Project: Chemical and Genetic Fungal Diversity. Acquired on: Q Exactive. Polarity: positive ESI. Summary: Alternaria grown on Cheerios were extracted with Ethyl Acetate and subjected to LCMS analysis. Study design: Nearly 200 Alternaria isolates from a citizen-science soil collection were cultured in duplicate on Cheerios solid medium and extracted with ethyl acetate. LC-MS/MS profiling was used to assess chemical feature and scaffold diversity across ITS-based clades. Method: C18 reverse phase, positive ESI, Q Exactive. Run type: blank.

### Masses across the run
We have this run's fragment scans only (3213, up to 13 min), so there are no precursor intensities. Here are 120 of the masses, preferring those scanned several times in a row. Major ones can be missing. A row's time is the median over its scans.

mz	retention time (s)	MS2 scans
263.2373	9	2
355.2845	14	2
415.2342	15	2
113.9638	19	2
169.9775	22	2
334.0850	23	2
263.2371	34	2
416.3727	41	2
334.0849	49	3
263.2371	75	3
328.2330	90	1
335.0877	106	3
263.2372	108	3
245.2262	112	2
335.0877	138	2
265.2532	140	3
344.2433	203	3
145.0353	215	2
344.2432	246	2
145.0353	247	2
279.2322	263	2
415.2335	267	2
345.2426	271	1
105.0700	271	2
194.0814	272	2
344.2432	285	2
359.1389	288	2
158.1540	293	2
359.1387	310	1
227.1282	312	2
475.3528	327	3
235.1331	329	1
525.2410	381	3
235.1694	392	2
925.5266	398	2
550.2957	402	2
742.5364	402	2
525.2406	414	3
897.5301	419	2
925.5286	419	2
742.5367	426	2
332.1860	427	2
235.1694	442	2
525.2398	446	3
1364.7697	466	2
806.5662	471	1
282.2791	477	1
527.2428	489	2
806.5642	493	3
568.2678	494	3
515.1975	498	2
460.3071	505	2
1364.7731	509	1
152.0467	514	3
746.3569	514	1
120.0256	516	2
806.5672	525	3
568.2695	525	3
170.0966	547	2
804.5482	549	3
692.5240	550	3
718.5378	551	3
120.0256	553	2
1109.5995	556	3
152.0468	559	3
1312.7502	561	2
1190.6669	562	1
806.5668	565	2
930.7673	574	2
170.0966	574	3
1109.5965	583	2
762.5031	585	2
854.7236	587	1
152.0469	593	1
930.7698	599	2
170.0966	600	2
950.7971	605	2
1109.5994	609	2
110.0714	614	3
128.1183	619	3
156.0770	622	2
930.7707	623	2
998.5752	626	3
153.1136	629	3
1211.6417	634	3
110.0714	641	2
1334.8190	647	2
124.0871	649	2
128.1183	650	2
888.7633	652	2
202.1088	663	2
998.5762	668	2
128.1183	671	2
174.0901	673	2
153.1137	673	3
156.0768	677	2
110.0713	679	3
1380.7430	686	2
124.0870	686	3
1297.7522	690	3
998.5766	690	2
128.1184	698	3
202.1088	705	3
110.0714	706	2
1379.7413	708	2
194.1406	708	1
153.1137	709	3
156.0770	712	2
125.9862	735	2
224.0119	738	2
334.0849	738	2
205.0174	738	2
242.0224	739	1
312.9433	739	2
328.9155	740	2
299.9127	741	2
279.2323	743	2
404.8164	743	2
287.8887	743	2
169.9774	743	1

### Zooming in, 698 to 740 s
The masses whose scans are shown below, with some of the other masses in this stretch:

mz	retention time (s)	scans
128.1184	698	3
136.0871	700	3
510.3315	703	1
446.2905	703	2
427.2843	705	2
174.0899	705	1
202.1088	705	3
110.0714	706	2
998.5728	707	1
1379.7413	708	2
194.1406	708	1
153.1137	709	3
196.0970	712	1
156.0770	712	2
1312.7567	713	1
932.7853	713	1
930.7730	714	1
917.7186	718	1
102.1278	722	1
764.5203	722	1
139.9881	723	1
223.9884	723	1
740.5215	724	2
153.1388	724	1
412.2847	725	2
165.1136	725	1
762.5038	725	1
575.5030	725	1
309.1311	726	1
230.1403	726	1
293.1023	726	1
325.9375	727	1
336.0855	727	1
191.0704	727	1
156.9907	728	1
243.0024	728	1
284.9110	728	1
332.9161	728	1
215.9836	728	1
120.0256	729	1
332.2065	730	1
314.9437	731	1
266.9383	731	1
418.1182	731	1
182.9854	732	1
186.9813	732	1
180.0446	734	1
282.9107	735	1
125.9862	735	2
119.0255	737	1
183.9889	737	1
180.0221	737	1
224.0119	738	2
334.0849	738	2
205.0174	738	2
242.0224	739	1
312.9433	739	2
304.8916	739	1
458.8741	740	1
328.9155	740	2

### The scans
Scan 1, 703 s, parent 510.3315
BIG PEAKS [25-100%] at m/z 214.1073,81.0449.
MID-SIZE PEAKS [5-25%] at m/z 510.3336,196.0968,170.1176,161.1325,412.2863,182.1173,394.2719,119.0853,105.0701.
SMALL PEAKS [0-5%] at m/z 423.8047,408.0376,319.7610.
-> Fragments with one fitting formula: 170.1176 C9H16NO2+, 161.1325 C12H17+, 119.0853 C9H11+, 105.0701 C8H9+, 81.0449 C4H5N2+. Formula: undetermined. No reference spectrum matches.

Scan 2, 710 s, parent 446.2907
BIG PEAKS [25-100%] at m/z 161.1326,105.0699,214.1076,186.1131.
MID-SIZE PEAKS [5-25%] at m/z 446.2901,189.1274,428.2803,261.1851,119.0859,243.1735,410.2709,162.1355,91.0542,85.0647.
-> The ion is C26H40NO5+. Confidence 1.00.
Peak assignments:
85.0647 C5H9O+
91.0542 C7H7+
105.0699 C8H9+
119.0859 C9H11+
161.1326 C12H17+
186.1131 C9H16NO3+
189.1274 C13H17O+
214.1076 C10H16NO4+
261.1851 C17H25O2+ loss of C9H15NO3
428.2803 C26H38NO4+ loss of H2O
446.2901 C26H40NO5+ precursor

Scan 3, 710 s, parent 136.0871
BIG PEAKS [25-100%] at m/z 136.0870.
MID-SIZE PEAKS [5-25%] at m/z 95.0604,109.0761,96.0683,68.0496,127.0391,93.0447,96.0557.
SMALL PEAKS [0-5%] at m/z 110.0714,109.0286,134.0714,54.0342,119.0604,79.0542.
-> The ion is C7H10N3+. Confidence 1.00.
Peak assignments:
54.0342 C3H4N+ loss of C4H6N2
68.0496 C4H6N+ loss of C3H4N2
79.0542 C6H7+ loss of CH3N3
93.0447 C5H5N2+ loss of C2H5N
95.0604 C5H7N2+ loss of C2H3N
96.0557 C4H6N3+ loss of C3H4
109.0761 C6H9N2+ loss of HCN
110.0714 C5H8N3+ loss of C2H2
119.0604 C7H7N2+ loss of NH3
136.0870 C7H10N3+ precursor

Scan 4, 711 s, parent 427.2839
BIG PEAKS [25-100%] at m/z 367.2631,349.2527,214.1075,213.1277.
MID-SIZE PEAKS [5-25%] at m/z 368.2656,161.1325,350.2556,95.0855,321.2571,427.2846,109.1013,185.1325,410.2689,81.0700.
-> The ion is C27H39O4+. Confidence 0.99.
Peak assignments:
81.0700 C6H9+
95.0855 C7H11+
109.1013 C8H13+
161.1325 C12H17+
185.1325 C14H17+
213.1277 C15H17O+
321.2571 C24H33+ loss of C3H6O4
349.2527 C25H33O+ loss of C2H6O3
367.2631 C25H35O2+ loss of C2H4O2
427.2846 C27H39O4+ precursor

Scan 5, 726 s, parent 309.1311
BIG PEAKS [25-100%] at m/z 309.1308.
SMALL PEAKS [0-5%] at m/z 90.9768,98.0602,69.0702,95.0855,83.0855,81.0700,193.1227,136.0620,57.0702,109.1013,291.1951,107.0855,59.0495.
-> Ion C14H22NaO6+, likely [M+Na]+ of C14H22O6; structure open. This scan alone may not settle the call. Confidence 0.70.
Peak assignments:
57.0702 C4H9+
59.0495 C3H7O+
69.0702 C5H9+
81.0700 C6H9+
83.0855 C6H11+
95.0855 C7H11+
107.0855 C8H11+
109.1013 C8H13+
193.1227 C12H17O2+ loss of C2H5NaO4
309.1308 C14H22NaO6+ precursor

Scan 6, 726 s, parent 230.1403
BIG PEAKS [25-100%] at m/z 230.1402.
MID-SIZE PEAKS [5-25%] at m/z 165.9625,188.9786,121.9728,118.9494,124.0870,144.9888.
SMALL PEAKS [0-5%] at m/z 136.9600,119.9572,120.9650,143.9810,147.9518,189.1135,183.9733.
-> Ion formula probably C12H16N5+. This ion alone may not settle the call.

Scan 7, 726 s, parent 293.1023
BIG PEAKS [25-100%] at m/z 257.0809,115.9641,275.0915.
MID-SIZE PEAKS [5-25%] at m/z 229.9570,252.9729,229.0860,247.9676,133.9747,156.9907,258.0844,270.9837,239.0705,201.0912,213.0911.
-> [M+H]+ of C15H16O6; probably Altenuene, COc1cc(O)c2c(c1)C1=CC(O)C(O)CC1(C)OC2=O or a near isomer. Confidence 0.78.
Structure candidates for C15H16O6 [M+H]+, most likely first:
0.48 Altenuene, COc1cc(O)c2c(c1)C1=CC(O)C(O)CC1(C)OC2=O
0.52 something else
Peak assignments:
201.0912 C13H13O2+ loss of C2H4O4
213.0911 C14H13O2+ loss of CH4O4
229.0860 C14H13O3+ loss of CH2O2 + H2O
239.0705 C15H11O3+ loss of 3 H2O
257.0809 C15H13O4+ loss of 2 H2O
275.0915 C15H15O5+ loss of H2O

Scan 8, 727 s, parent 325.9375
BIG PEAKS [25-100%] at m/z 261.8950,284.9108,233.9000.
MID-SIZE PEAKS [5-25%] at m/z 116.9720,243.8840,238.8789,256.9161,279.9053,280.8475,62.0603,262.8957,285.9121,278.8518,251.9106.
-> Reads as inorganic or metal-containing ion. Confidence 0.80.

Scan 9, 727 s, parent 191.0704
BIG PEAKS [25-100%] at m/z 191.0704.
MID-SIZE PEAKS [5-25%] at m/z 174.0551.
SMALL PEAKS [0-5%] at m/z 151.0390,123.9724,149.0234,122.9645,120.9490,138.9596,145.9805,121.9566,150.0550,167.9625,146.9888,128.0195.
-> The ion is C11H11O3+. May be an in-source fragment.

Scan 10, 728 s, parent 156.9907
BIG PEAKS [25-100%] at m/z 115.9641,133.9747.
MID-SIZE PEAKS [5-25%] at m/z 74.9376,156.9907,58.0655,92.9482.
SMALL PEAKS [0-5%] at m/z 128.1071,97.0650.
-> Reads as inorganic or metal-containing ion. Confidence 0.80.

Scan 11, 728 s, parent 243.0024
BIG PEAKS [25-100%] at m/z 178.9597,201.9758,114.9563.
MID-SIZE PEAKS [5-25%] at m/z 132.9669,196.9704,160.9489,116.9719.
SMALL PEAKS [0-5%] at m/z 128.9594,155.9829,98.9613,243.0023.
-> Reads as inorganic or metal-containing ion. Confidence 0.80.

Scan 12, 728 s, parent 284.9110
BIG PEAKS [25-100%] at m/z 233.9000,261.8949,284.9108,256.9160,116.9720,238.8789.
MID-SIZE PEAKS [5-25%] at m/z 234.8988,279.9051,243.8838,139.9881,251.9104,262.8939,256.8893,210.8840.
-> Reads as inorganic or metal-containing ion. Confidence 0.80.

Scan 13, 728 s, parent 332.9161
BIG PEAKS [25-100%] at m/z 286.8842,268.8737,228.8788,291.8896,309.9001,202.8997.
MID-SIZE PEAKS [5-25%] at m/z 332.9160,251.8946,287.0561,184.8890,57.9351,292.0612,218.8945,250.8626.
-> Reads as inorganic or metal-containing ion. Confidence 0.80.

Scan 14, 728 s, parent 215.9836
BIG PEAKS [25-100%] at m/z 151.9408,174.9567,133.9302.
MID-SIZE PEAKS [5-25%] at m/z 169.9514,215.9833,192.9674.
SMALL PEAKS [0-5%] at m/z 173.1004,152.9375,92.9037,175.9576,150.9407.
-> Reads as inorganic or metal-containing ion. Confidence 0.80.

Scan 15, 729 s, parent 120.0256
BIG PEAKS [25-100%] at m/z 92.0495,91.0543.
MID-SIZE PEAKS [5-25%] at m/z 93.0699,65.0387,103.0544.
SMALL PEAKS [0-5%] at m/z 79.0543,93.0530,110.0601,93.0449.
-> Formula: undetermined. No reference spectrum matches.

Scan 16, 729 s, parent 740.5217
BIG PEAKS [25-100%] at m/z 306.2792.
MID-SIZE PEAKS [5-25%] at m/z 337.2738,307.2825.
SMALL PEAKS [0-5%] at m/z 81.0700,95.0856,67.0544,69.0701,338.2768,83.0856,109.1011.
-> Ion C41H75NO8P+, likely [M+H]+ of C41H74NO8P; structure open. Confidence 0.96. Class: Glycerophospholipids.
Peak assignments:
81.0700 C6H9+
95.0856 C7H11+
306.2792 C20H36NO+
337.2738 C21H37O3+

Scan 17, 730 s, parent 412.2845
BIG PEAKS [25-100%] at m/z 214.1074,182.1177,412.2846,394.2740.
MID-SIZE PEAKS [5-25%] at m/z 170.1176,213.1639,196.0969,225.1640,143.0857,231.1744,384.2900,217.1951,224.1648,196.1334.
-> The ion is C26H38NO3+. Confidence 0.99. Class: Prenol lipids.
Peak assignments:
143.0857 C11H11+
170.1176 C9H16NO2+
182.1177 C10H16NO2+
196.0969 C10H14NO3+
196.1334 C11H18NO2+
213.1639 C16H21+ loss of C10H17NO3
217.1951 C16H25+ loss of C10H13NO3
224.1648 C13H22NO2+ loss of C13H16O
225.1640 C17H21+ loss of C9H17NO3
231.1744 C16H23O+ loss of C10H15NO2
384.2900 C25H38NO2+ loss of CO
394.2740 C26H36NO2+ loss of H2O
412.2846 C26H38NO3+ precursor

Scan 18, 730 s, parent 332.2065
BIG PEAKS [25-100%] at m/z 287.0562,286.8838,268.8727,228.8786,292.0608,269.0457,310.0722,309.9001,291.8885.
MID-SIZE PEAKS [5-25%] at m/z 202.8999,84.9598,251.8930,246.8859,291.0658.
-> Ion formula probably C16H30NO6+. This scan alone may not settle the call. Much of the strong signal is not assigned to this ion.

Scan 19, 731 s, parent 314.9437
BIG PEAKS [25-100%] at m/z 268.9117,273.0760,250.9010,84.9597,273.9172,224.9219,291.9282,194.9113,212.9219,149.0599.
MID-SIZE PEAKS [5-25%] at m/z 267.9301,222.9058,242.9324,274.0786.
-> Reads as inorganic or metal-containing ion. Confidence 0.80.

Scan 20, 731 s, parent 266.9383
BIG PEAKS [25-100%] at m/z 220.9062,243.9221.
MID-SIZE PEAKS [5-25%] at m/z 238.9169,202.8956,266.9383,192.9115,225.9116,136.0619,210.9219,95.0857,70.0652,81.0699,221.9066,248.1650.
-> Reads as inorganic or metal-containing ion. Confidence 0.80.

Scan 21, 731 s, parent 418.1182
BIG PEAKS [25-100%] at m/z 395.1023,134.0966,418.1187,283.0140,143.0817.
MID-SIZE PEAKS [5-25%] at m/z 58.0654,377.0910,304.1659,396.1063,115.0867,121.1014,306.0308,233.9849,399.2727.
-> Fragments with one fitting formula: 143.0817 C6H11N2O2+, 134.0966 C9H12N+, 121.1014 C9H13+, 115.0867 C5H11N2O+, 58.0654 C3H8N+. Formula: undetermined. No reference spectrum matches.

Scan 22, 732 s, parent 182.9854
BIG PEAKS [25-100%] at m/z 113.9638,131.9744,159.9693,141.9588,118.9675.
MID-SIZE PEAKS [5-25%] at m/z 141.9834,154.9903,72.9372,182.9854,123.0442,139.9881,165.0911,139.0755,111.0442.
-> Reads as inorganic or metal-containing ion. Confidence 0.80.

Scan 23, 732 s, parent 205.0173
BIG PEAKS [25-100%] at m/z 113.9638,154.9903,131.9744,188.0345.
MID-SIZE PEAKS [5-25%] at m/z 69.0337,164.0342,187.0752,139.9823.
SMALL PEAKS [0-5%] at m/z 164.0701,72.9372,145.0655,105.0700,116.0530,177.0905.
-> Reads as iron adduct ion (FeC7H9N4+). Confidence 0.73.

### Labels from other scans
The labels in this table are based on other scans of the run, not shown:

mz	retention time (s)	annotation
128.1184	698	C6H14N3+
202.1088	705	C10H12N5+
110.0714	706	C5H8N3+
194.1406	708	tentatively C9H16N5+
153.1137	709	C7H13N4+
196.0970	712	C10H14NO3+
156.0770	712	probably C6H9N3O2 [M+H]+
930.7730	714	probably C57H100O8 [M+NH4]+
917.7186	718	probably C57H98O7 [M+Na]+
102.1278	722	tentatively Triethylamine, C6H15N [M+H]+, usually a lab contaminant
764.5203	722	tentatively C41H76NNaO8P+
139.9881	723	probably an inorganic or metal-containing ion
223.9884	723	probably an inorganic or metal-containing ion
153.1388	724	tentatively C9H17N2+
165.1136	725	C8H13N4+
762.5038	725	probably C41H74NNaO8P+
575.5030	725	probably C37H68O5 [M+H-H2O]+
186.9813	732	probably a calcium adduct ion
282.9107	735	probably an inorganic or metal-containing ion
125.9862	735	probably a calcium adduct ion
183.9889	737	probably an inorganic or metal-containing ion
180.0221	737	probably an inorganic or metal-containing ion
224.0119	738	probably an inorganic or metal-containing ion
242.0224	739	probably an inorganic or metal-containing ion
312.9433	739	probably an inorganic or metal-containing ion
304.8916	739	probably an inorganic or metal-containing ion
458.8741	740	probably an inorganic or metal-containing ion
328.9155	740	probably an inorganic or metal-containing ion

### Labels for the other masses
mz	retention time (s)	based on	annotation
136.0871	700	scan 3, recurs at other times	C7H10N3+ (perhaps background, or a peak's tail)
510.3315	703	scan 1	unknown
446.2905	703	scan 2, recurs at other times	C26H40NO5+ (perhaps background, or a peak's tail)
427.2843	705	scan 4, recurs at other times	C27H39O4+ (perhaps background, or a peak's tail)
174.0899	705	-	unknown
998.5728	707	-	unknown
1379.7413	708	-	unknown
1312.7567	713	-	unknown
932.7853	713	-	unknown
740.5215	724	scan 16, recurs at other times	probably C41H74NO8P [M+H]+ (perhaps background, or a peak's tail)
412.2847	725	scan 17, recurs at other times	C26H38NO3+ (perhaps background, or a peak's tail)
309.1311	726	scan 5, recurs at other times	probably C14H22O6 [M+Na]+ (perhaps background, or a peak's tail)
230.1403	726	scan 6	tentatively C12H16N5+
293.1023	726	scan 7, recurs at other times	likely Altenuene or an isomer, C15H16O6 [M+H]+ (perhaps background, or a peak's tail)
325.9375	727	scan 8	probably an inorganic or metal-containing ion
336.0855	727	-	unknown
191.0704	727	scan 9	probably C11H11O3+
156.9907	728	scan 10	probably an inorganic or metal-containing ion
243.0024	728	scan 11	probably an inorganic or metal-containing ion
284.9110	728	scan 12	probably an inorganic or metal-containing ion
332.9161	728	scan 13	probably an inorganic or metal-containing ion
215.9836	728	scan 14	probably an inorganic or metal-containing ion
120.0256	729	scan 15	unknown
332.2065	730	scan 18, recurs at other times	tentatively C16H30NO6+ (the spectrum may be mixed) (perhaps background, or a peak's tail)
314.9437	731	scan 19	probably an inorganic or metal-containing ion
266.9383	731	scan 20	probably an inorganic or metal-containing ion
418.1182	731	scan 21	unknown
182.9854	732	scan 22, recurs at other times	probably an inorganic or metal-containing ion (perhaps background, or a peak's tail)
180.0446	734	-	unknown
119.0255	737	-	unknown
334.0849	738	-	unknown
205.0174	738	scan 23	probably an iron adduct ion